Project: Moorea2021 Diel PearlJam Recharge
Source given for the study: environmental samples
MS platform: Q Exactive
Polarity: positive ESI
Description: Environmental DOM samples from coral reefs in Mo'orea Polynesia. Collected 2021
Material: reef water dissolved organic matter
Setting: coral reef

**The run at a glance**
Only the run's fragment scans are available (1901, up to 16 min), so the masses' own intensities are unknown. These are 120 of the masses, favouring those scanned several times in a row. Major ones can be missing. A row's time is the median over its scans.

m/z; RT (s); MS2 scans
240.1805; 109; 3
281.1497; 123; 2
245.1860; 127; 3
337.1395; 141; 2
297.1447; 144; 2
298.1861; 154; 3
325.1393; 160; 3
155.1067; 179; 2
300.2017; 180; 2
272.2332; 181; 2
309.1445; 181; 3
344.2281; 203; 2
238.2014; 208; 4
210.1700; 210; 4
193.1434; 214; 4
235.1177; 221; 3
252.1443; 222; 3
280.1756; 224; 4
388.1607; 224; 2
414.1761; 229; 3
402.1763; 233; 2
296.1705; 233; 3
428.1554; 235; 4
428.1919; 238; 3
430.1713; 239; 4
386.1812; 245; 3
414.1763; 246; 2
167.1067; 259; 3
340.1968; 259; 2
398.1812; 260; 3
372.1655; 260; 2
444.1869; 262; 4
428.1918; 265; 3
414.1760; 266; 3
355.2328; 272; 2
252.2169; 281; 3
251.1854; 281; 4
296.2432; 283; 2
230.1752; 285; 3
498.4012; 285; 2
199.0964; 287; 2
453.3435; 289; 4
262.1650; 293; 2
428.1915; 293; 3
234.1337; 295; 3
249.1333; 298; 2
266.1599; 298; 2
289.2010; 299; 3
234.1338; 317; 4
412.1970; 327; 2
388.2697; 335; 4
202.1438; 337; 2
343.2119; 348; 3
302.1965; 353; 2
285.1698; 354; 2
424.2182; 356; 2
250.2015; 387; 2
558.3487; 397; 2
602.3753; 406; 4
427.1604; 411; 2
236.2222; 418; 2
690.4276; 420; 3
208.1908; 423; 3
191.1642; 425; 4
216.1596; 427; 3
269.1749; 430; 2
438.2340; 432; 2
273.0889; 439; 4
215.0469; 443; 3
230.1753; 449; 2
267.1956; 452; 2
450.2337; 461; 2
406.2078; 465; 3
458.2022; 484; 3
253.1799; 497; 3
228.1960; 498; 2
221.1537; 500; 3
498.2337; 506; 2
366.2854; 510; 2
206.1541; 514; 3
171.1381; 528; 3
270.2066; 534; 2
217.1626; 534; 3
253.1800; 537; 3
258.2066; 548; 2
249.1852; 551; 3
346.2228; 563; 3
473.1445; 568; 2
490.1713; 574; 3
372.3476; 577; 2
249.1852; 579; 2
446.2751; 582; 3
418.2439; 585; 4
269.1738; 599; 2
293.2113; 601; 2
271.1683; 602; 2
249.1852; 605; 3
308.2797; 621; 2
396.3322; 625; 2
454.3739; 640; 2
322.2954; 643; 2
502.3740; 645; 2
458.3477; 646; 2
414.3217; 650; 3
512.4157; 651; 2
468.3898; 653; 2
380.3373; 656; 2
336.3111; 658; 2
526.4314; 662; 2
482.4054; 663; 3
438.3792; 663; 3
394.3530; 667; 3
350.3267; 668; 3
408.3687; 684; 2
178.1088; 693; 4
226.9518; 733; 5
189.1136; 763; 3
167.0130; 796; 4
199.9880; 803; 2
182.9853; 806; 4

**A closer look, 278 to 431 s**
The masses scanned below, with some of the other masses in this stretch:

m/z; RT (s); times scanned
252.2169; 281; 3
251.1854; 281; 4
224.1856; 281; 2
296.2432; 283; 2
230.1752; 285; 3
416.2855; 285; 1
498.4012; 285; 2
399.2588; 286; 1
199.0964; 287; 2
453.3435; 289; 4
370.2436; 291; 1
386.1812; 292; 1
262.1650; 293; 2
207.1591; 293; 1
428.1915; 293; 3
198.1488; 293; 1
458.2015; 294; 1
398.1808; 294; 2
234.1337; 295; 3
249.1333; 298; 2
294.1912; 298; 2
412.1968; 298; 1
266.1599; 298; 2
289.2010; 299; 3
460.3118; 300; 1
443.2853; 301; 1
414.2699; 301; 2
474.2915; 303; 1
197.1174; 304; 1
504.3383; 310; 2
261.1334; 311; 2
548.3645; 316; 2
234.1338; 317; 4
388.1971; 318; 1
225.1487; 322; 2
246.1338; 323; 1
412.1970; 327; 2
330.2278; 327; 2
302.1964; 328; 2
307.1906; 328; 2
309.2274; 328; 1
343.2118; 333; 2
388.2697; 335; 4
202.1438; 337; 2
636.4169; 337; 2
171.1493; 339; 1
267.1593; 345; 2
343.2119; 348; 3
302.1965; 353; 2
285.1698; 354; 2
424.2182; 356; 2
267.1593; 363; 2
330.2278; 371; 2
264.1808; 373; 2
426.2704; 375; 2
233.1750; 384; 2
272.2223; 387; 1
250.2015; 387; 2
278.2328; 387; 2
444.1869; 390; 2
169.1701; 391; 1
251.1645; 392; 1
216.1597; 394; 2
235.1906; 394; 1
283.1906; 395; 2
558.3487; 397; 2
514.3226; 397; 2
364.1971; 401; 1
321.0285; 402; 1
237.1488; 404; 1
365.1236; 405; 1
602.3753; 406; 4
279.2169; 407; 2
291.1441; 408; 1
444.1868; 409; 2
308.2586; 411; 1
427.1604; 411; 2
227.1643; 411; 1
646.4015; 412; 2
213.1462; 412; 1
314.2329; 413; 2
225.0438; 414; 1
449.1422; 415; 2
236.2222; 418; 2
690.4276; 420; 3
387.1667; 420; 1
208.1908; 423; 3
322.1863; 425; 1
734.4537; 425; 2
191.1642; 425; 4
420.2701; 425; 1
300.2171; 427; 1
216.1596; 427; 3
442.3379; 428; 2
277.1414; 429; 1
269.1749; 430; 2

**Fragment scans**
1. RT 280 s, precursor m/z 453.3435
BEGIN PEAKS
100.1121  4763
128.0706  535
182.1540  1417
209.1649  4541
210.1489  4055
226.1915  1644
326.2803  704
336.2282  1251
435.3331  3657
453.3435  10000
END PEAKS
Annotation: The ion is C24H45N4O4+. Likely class: Lactams.
Peaks: 100.1121 C6H14N+; 128.0706 C6H10NO2+; 182.1540 C11H20NO+; 209.1649 C12H21N2O+; 210.1489 C12H20NO2+; 226.1915 C12H24N3O+; 326.2803 C18H36N3O2+; 336.2282 C18H30N3O3+; 435.3331 C24H43N4O3+; 453.3435 precursor

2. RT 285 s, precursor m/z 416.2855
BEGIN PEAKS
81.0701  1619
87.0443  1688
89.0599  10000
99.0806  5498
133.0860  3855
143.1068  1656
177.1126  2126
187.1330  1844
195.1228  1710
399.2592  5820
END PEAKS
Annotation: Ion C18H42NO9+, likely [M+NH4]+ of C18H38O9; structure open.
Peaks: 81.0701 C6H9+; 87.0443 C4H7O2+; 89.0599 C4H9O2+; 99.0806 C6H11O+; 133.0860 C6H13O3+; 143.1068 C8H15O2+; 177.1126 C8H17O4+; 187.1330 C10H19O3+; 195.1228 C8H19O5+; 399.2592 C18H39O9+

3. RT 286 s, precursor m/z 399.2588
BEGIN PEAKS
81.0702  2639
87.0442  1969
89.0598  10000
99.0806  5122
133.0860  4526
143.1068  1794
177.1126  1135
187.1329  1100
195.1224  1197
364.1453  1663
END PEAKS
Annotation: Comes out with scan 2, and together they fit one molecule, C18H38O9, as [M+NH4]+ there and [M+H]+ here. So this ion is probably C18H39O9+.
Peaks: 81.0702 C6H9+; 87.0442 C4H7O2+; 89.0598 C4H9O2+; 99.0806 C6H11O+; 133.0860 C6H13O3+; 143.1068 C8H15O2+; 177.1126 C8H17O4+; 187.1329 C10H19O3+; 195.1224 C8H19O5+

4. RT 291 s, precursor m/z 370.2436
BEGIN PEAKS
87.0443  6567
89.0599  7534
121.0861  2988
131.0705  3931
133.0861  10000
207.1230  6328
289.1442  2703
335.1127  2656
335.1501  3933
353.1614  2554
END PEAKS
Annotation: Ion C16H36NO8+, likely [M+NH4]+ of C16H32O8; structure open.
Peaks: 87.0443 C4H7O2+; 89.0599 C4H9O2+; 121.0861 C5H13O3+; 131.0705 C6H11O3+; 133.0861 C6H13O3+; 207.1230 C9H19O5+

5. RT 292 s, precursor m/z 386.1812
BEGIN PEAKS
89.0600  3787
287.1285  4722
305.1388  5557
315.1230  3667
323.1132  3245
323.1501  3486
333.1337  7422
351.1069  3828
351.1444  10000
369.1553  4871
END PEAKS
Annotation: The ion is C18H28NO8+.
Peaks: 89.0600 C4H9O2+; 287.1285 C17H19O4+; 305.1388 C17H21O5+; 315.1230 C18H19O5+; 323.1132 C16H19O7+; 323.1501 C17H23O6+; 333.1337 C18H21O6+; 351.1444 C18H23O7+; 369.1553 C18H25O8+

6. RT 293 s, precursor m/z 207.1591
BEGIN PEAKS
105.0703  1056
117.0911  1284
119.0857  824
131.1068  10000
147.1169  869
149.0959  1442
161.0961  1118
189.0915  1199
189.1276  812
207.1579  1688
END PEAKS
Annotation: Ion C10H23O4+, likely [M+H]+ of C10H22O4; structure open.
Possible structures for C10H22O4 [M+H]+ (probability): COCC(C)OCC(C)OCC(C)O 16%; 3-[3-(3-methoxypropoxy)propoxy]propan-1-ol, COCCCOCCCOCCCO 4%; something else 80%
Peaks: 105.0703 C8H9+; 117.0911 C6H13O2+; 119.0857 C9H11+; 131.1068 C7H15O2+; 207.1579 precursor

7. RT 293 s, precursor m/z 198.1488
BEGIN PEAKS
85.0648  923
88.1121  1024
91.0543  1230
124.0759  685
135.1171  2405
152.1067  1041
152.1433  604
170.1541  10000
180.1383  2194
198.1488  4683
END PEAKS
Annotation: The ion is C11H20NO2+.
Peaks: 85.0648 C5H9O+; 88.1121 C5H14N+; 91.0543 C7H7+; 124.0759 C7H10NO+; 135.1171 C10H15+; 152.1067 C9H14NO+; 152.1433 C10H18N+; 170.1541 C10H20NO+; 180.1383 C11H18NO+; 198.1488 precursor

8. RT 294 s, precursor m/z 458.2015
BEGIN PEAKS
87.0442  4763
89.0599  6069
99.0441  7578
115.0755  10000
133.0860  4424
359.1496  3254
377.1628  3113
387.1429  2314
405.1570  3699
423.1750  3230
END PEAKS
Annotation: Ion C21H32NO10+, likely [M+NH4]+ of C21H28O10; structure open.
Peaks: 87.0442 C4H7O2+; 89.0599 C4H9O2+; 99.0441 C5H7O2+; 115.0755 C6H11O2+; 133.0860 C6H13O3+; 359.1496 C20H23O6+; 387.1429 C21H23O7+

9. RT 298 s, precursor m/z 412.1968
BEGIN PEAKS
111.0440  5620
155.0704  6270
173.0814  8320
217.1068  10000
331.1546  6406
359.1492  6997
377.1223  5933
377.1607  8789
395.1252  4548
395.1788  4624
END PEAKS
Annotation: Ion C20H30NO8+, likely [M+NH4]+ of C20H26O8; structure open.
Peaks: 111.0440 C6H7O2+; 155.0704 C8H11O3+; 173.0814 C8H13O4+; 217.1068 C10H17O5+; 331.1546 C19H23O5+; 359.1492 C20H23O6+; 377.1607 C20H25O7+

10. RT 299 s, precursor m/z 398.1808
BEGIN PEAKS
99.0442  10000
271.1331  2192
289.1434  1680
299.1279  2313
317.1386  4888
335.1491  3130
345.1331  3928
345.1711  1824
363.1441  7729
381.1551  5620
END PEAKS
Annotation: Ion C19H28NO8+, likely [M+NH4]+ of C19H24O8; structure open.
Peaks: 99.0442 C5H7O2+; 271.1331 C17H19O3+; 289.1434 C17H21O4+; 299.1279 C18H19O4+; 317.1386 C18H21O5+; 335.1491 C18H23O6+; 345.1331 C19H21O6+; 363.1441 C19H23O7+; 381.1551 C19H25O8+

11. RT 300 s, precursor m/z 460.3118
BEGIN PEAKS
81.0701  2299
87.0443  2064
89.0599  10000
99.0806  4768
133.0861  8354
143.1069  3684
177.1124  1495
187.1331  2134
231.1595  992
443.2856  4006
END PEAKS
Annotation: Ion C20H46NO10+, likely [M+NH4]+ of C20H42O10; structure open. Likely class: Organooxygen compounds.
Peaks: 81.0701 C6H9+; 87.0443 C4H7O2+; 89.0599 C4H9O2+; 99.0806 C6H11O+; 133.0861 C6H13O3+; 143.1069 C8H15O2+; 177.1124 C8H17O4+; 187.1331 C10H19O3+; 231.1595 C12H23O4+; 443.2856 C20H43O10+

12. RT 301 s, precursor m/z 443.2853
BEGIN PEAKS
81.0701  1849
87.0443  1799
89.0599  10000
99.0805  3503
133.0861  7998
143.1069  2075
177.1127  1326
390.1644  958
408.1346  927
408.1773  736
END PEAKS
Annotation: Elutes with scan 11, and the two masses fit one molecule, C20H42O10, as [M+NH4]+ there and [M+H]+ here. The ion is then C20H43O10+.
Possible structures for C20H42O10 [M+H]+ (probability): CCC(CO)(COCCOCCOCCO)COCCOCCOCCOCCO (in silico) 8%; CCC(COCCOCCO)(COCCOCCO)COCCOCCOCCO 7%; CCC(O)COCCOCCOCCOCCOCCOCCOCCOCCO 4%; OCCOCCOCCOCCOCCCCC(O)COCCOCCOCCO (in silico) 3%; something else 78%
Peaks: 81.0701 C6H9+; 87.0443 C4H7O2+; 89.0599 C4H9O2+; 99.0805 C6H11O+; 133.0861 C6H13O3+; 143.1069 C8H15O2+; 177.1127 C8H17O4+

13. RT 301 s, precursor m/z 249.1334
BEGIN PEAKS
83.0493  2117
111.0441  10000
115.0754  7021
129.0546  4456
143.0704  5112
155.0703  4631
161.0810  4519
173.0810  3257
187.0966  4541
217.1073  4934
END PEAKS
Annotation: Ion C11H21O6+, likely [M+H]+ of C11H20O6; structure open.
Possible structures for C11H20O6 [M+H]+ (probability): 6-O-[2-(2-hydroxyethoxy)ethyl] 1-O-methyl hexanedioate, COC(=O)CCCCC(=O)OCCOCCO (in silico) 13%; O=C(O)CCCCCC(=O)OCCOCCO (in silico) 4%; something else 83%
Peaks: 83.0493 C5H7O+; 111.0441 C6H7O2+; 115.0754 C6H11O2+; 129.0546 C6H9O3+; 143.0704 C7H11O3+; 155.0703 C8H11O3+; 161.0810 C7H13O4+; 173.0810 C8H13O4+; 187.0966 C9H15O4+; 217.1073 C10H17O5+

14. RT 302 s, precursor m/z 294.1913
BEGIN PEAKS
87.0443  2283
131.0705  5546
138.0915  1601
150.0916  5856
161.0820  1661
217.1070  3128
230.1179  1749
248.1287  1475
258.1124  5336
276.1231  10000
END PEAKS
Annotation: Best ion formula, uncertain: C13H28NO6+. A better scan would help confirm this.

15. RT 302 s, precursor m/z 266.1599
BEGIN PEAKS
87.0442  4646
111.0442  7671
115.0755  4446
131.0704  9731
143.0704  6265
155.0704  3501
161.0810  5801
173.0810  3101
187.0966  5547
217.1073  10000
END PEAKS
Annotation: Elutes with scan 13, and together they fit one molecule, C11H20O6, as [M+H]+ there and [M+NH4]+ here. So this ion is probably C11H24NO6+.
Possible structures for C11H20O6 [M+NH4]+ (probability): 6-O-[2-(2-hydroxyethoxy)ethyl] 1-O-methyl hexanedioate, COC(=O)CCCCC(=O)OCCOCCO (in silico) 15%; O=C(O)CCCCCC(=O)OCCOCCO (in silico) 3%; something else 82%
Peaks: 87.0442 C4H7O2+; 111.0442 C6H7O2+; 115.0755 C6H11O2+; 131.0704 C6H11O3+; 143.0704 C7H11O3+; 155.0704 C8H11O3+; 161.0810 C7H13O4+; 173.0810 C8H13O4+; 187.0966 C9H15O4+; 217.1073 C10H17O5+

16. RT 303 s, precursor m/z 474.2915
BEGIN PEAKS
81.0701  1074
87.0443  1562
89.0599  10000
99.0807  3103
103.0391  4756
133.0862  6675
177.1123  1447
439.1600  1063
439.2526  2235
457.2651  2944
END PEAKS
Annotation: Ion C20H44NO11+, likely [M+NH4]+ of C20H40O11; structure open.
Peaks: 81.0701 C6H9+; 87.0443 C4H7O2+; 89.0599 C4H9O2+; 99.0807 C6H11O+; 103.0391 C4H7O3+; 133.0862 C6H13O3+; 177.1123 C8H17O4+; 439.2526 C20H39O10+; 457.2651 C20H41O11+

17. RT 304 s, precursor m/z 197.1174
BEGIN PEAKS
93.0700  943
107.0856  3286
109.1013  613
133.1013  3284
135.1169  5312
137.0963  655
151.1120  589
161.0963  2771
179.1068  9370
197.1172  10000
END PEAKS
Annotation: C11H16O3, seen as [M+H]+. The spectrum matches Loliolide, CC1(C)CC(O)CC2(C)OC(=O)C=C12 (MSI level 2). Compound class: Benzofurans.
Peaks: 93.0700 C7H9+; 107.0856 C8H11+; 109.1013 C8H13+; 133.1013 C10H13+; 135.1169 C10H15+; 137.0963 C9H13O+; 151.1120 C10H15O+; 161.0963 C11H13O+; 179.1068 C11H15O2+; 197.1172 precursor

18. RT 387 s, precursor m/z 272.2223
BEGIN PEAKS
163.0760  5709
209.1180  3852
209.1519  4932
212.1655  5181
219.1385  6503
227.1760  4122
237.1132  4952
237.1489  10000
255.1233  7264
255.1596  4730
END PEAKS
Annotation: The ion is C15H30NO3+. Some main peaks are unassigned, so the spectrum may be mixed.

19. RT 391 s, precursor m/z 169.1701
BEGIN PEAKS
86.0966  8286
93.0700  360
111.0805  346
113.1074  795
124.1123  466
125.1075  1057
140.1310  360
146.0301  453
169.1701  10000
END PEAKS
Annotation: Ion C10H21N2+, likely [M+H]+ of C10H20N2; structure open.
Peaks: 86.0966 C5H12N+; 113.1074 C6H13N2+; 124.1123 C8H14N+; 125.1075 C7H13N2+; 169.1701 precursor

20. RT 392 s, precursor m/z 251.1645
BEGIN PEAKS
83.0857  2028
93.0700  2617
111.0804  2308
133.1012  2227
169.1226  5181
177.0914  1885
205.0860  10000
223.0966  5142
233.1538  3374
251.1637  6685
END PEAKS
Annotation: Ion C15H23O3+, likely [M+H]+ of C15H22O3; structure open.
Peaks: 83.0857 C6H11+; 93.0700 C7H9+; 111.0804 C7H11O+; 133.1012 C10H13+; 169.1226 C10H17O2+; 177.0914 C11H13O2+; 233.1538 C15H21O2+; 251.1637 precursor

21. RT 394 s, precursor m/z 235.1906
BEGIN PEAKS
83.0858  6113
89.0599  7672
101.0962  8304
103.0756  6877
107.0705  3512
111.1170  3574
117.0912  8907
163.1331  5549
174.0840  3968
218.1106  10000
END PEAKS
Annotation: Ion C12H27O4+, likely [M+H]+ of C12H26O4; structure open.
Peaks: 83.0858 C6H11+; 89.0599 C4H9O2+; 101.0962 C6H13O+; 103.0756 C5H11O2+; 107.0705 C4H11O3+; 111.1170 C8H15+; 117.0912 C6H13O2+; 163.1331 C8H19O3+

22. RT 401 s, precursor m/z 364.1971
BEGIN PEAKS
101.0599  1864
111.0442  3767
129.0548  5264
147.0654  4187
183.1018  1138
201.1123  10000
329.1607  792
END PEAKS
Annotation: [M+NH4]+ of C16H26O8; best candidate, uncertain: 6-[4-(5-carboxypentanoyloxy)butoxy]-6-oxohexanoic acid, O=C(O)CCCCC(=O)OCCCCOC(=O)CCCCC(=O)O. Likely class: Carboxylic acids and derivatives.
Possible structures for C16H26O8 [M+NH4]+ (probability): 6-[4-(5-carboxypentanoyloxy)butoxy]-6-oxohexanoic acid, O=C(O)CCCCC(=O)OCCCCOC(=O)CCCCC(=O)O 63%; 6-[3-(5-carboxypentanoyloxy)butoxy]-6-oxohexanoic acid, CC(CCOC(=O)CCCCC(=O)O)OC(=O)CCCCC(=O)O 15%; something else 22%
Peaks: 101.0599 C5H9O2+; 111.0442 C6H7O2+; 129.0548 C6H9O3+; 147.0654 C6H11O4+; 183.1018 C10H15O3+; 201.1123 C10H17O4+; 329.1607 C16H25O7+

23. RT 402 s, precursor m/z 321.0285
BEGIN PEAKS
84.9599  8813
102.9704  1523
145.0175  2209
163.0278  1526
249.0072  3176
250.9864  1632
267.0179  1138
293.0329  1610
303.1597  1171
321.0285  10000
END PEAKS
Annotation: Precursor loses CO to 293.0329.

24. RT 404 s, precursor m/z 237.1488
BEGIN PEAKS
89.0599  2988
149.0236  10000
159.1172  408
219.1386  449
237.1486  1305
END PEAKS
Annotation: Ion C14H21O3+, likely [M+H]+ of C14H20O3; structure open. Some main peaks are unassigned, so the spectrum may be mixed.

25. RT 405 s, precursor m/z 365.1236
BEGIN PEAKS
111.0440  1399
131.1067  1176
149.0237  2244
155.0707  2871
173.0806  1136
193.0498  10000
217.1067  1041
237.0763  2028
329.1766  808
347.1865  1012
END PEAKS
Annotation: Ion C18H21O8+, likely [M+H]+ of C18H20O8; structure open.
Possible structures for C18H20O8 [M+H]+ (probability): O=C1CCCCC(=O)OCCOC(=O)c2cccc(c2)C(=O)OCCO1 17%; O=C1CCCCC(=O)OCCOC(=O)c2ccccc2C(=O)OCCO1 (in silico) 4%; something else 79%
Peaks: 111.0440 C6H7O2+; 131.1067 C7H15O2+; 149.0237 C8H5O3+; 155.0707 C8H11O3+; 173.0806 C8H13O4+; 193.0498 C10H9O4+; 217.1067 C10H17O5+; 237.0763 C12H13O5+

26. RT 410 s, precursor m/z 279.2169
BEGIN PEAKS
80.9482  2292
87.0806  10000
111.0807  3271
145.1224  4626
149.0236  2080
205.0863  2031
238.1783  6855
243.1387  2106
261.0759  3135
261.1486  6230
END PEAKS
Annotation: Ion C14H31O5+, likely [M+H]+ of C14H30O5; structure open.

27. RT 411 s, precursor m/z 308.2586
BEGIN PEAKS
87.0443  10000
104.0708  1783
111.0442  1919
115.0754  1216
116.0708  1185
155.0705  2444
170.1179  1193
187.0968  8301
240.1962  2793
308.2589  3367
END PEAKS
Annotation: Best ion formula, uncertain: C19H34NO2+.
Peaks: 87.0443 C4H7O2+; 104.0708 C4H10NO2+; 111.0442 C6H7O2+; 115.0754 C6H11O2+; 116.0708 C5H10NO2+; 170.1179 C9H16NO2+; 240.1962 C14H26NO2+; 308.2589 precursor

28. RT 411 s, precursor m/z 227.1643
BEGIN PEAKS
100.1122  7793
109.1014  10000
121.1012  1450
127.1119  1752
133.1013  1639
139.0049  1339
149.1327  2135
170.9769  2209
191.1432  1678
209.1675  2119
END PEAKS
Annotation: Ion C13H23O3+, likely [M+H]+ of C13H22O3; structure open.
Peaks: 109.1014 C8H13+; 121.1012 C9H13+; 127.1119 C8H15O+; 133.1013 C10H13+; 149.1327 C11H17+; 191.1432 C13H19O+

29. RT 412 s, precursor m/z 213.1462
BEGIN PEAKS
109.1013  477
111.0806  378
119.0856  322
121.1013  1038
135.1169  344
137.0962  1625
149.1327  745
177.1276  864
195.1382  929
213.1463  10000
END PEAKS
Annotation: The ion is C10H22NaO3+. This ion alone may not settle the call.

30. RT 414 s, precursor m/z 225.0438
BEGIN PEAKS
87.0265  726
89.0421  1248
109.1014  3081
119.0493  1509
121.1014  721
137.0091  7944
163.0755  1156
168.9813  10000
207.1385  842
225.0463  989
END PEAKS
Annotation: Precursor loses C4H8 to 168.9813.

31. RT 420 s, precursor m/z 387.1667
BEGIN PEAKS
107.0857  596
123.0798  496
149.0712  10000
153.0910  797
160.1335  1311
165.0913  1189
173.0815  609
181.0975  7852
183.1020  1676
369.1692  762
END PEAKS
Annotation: Ion C19H23N4O5+, likely [M+H]+ of C19H22N4O5; structure open.
Possible structures for C19H22N4O5 [M+H]+ (probability): COC(=O)Nc1cc(NC(=O)Nc2ccc(C)c(NC(=O)OC)c2)ccc1C 10%; COC(=O)Nc1ccc(C)c(NC(=O)Nc2ccc(C)c(NC(=O)OC)c2)c1 9%; COC(=O)Nc1cc(NC(=O)Nc2cccc(NC(=O)OC)c2C)ccc1C 6%; something else 75%
Peaks: 107.0857 C8H11+; 123.0798 C8H11O+; 149.0712 C8H9N2O+; 153.0910 C9H13O2+; 165.0913 C10H13O2+; 181.0975 C9H13N2O2+

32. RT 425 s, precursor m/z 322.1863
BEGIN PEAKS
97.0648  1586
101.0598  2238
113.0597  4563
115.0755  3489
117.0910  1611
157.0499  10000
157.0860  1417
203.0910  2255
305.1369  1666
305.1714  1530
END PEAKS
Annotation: Best ion formula, uncertain: C14H28NO7+.
Peaks: 97.0648 C6H9O+; 101.0598 C5H9O2+; 113.0597 C6H9O2+; 115.0755 C6H11O2+; 117.0910 C6H13O2+; 157.0499 C7H9O4+; 157.0860 C8H13O3+; 203.0910 C9H15O5+

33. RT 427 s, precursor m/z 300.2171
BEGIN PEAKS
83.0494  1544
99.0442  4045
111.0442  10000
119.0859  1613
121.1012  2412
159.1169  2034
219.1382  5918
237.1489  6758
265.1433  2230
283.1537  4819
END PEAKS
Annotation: Ion C16H30NO4+, likely [M+NH4]+ of C16H26O4; structure open.
Peaks: 83.0494 C5H7O+; 99.0442 C5H7O2+; 111.0442 C6H7O2+; 119.0859 C9H11+; 121.1012 C9H13+; 159.1169 C12H15+; 219.1382 C14H19O2+; 237.1489 C14H21O3+

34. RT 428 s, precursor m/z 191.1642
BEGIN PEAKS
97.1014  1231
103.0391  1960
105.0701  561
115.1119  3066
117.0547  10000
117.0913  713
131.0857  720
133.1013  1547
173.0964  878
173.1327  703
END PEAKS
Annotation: The ion is C10H23O3+. A better scan would help confirm this. Some main peaks are unassigned, so the spectrum may be mixed.

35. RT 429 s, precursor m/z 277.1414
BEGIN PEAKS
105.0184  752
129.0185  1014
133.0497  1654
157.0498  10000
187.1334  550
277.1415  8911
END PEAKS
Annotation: Best ion formula, uncertain: C14H22NaO4+. This ion alone may not settle the call.
Peaks: 105.0184 C3H5O4+; 129.0185 C5H5O4+; 133.0497 C5H9O4+; 157.0498 C7H9O4+; 187.1334 C10H19O3+; 277.1415 precursor

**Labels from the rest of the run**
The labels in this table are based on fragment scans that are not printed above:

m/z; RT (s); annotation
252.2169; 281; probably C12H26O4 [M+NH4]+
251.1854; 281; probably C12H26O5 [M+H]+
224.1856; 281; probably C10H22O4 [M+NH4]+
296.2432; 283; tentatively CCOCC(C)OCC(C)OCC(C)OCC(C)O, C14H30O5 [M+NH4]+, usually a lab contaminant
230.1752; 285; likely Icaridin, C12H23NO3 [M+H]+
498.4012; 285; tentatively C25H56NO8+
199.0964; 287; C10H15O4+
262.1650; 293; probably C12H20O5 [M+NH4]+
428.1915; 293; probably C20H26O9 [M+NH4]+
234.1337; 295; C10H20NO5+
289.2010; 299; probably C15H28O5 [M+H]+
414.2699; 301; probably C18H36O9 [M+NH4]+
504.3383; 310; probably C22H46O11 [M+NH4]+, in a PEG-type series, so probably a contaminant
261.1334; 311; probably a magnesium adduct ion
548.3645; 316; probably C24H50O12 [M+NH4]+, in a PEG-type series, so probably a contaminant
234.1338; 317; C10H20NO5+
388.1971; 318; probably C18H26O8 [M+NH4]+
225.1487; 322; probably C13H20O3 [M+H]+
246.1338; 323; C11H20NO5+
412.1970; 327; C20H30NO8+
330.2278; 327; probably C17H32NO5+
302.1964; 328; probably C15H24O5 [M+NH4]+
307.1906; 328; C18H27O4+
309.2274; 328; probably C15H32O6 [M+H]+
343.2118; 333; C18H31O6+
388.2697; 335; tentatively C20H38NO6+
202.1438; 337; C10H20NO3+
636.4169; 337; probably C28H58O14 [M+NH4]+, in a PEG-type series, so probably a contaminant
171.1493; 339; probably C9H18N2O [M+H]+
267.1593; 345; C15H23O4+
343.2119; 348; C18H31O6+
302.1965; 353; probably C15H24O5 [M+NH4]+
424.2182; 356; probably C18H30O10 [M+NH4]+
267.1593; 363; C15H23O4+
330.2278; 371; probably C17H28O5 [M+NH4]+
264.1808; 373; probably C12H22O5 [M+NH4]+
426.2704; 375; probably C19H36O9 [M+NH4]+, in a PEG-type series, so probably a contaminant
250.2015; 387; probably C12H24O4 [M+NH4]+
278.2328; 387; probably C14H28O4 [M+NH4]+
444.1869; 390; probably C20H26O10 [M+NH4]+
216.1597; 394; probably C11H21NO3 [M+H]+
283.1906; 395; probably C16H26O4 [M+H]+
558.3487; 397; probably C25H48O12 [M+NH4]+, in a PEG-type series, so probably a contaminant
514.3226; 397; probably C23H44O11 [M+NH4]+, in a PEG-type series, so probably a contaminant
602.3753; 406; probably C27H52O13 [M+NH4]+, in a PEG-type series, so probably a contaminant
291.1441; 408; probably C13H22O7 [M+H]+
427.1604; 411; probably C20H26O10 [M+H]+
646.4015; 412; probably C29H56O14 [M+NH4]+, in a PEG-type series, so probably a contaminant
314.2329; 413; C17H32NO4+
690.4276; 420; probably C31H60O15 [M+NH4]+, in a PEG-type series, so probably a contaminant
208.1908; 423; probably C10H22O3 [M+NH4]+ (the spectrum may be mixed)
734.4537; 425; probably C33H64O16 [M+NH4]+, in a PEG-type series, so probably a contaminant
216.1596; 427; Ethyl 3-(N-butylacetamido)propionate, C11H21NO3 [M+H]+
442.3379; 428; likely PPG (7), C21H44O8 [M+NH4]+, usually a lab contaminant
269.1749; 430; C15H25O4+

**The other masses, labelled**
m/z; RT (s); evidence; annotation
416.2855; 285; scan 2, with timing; probably [M+NH4]+ of the molecule that gives 399.2588 (C18H38O9), in a PEG-type series, so probably a contaminant
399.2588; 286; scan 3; probably C18H38O9 [M+H]+, in a PEG-type series, so probably a contaminant
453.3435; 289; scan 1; C24H45N4O4+
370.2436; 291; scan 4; probably C16H32O8 [M+NH4]+
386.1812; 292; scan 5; C18H28NO8+
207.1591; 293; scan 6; probably C10H22O4 [M+H]+
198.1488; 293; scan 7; C11H20NO2+
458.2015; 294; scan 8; probably C21H28O10 [M+NH4]+
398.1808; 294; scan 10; probably C19H24O8 [M+NH4]+
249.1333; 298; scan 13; probably C11H20O6 [M+H]+
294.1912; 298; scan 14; tentatively C13H28NO6+
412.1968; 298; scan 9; probably C20H26O8 [M+NH4]+
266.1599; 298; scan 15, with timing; probably [M+NH4]+ of the molecule that gives 249.1333 (C11H20O6)
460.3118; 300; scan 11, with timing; probably [M+NH4]+ of the molecule that gives 443.2853 (C20H42O10), in a PEG-type series, so probably a contaminant
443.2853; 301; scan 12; probably C20H42O10 [M+H]+, in a PEG-type series, so probably a contaminant
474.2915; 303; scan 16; probably C20H40O11 [M+NH4]+, in a PEG-type series, so probably a contaminant
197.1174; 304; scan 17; putatively Loliolide, C11H16O3 [M+H]+
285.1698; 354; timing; probably [M+H]+ of the molecule that gives 302.1965 (C15H24O5)
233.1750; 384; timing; probably [M+H]+ of the molecule that gives 250.2015 (C12H24O4)
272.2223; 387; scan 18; probably C15H30NO3+ (the spectrum may be mixed)
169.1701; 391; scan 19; probably C10H20N2 [M+H]+
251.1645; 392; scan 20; probably C15H22O3 [M+H]+
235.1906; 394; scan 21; probably C12H26O4 [M+H]+
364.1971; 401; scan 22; tentatively 6-[4-(5-carboxypentanoyloxy)butoxy]-6-oxohexanoic acid, C16H26O8 [M+NH4]+, usually a lab contaminant
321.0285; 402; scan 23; unassigned
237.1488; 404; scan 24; probably C14H20O3 [M+H]+ (the spectrum may be mixed)
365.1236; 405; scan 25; probably C18H20O8 [M+H]+
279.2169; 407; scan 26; probably C14H30O5 [M+H]+
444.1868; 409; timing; probably [M+NH4]+ of the molecule that gives 427.1604 (C20H26O10)
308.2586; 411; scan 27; tentatively C19H34NO2+
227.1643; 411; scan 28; probably C13H22O3 [M+H]+
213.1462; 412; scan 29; probably C10H22NaO3+
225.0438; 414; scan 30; unassigned
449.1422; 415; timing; probably [M+Na]+ of the molecule that gives 427.1604 (C20H26O10)
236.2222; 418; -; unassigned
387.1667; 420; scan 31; probably C19H22N4O5 [M+H]+
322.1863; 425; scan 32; tentatively C14H28NO7+
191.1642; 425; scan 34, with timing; probably [M+H]+ of the molecule that gives 208.1908 (C10H22O3)
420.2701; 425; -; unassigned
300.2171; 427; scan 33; probably C16H26O4 [M+NH4]+
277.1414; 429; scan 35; tentatively C14H22NaO4+

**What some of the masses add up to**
- At 286 s, 2 masses probably come from one molecule, C18H38O9, in a PEG-type series, so probably a contaminant: 399.2588 [M+H]+ and 416.2855 [M+NH4]+.
- At 298 s, 2 masses probably come from one molecule, C11H20O6: 249.1333 [M+H]+ and 266.1599 [M+NH4]+.
- At 301 s, 2 masses probably come from one molecule, C20H42O10, in a PEG-type series, so probably a contaminant: 443.2853 [M+H]+ and 460.3118 [M+NH4]+.
- At 353 s, 2 masses probably come from one molecule, C15H24O5: 302.1965 [M+NH4]+ and 285.1698 [M+H]+.
- At 387 s, 2 masses probably come from one molecule, C12H24O4: 250.2015 [M+NH4]+ and 233.1750 [M+H]+.
- At 411 s, 3 masses probably come from one molecule, C20H26O10: 427.1604 [M+H]+, 449.1422 [M+Na]+ and 444.1868 [M+NH4]+.
- At 423 s, 2 masses probably come from one molecule, C10H22O3: 208.1908 [M+NH4]+ and 191.1642 [M+H]+.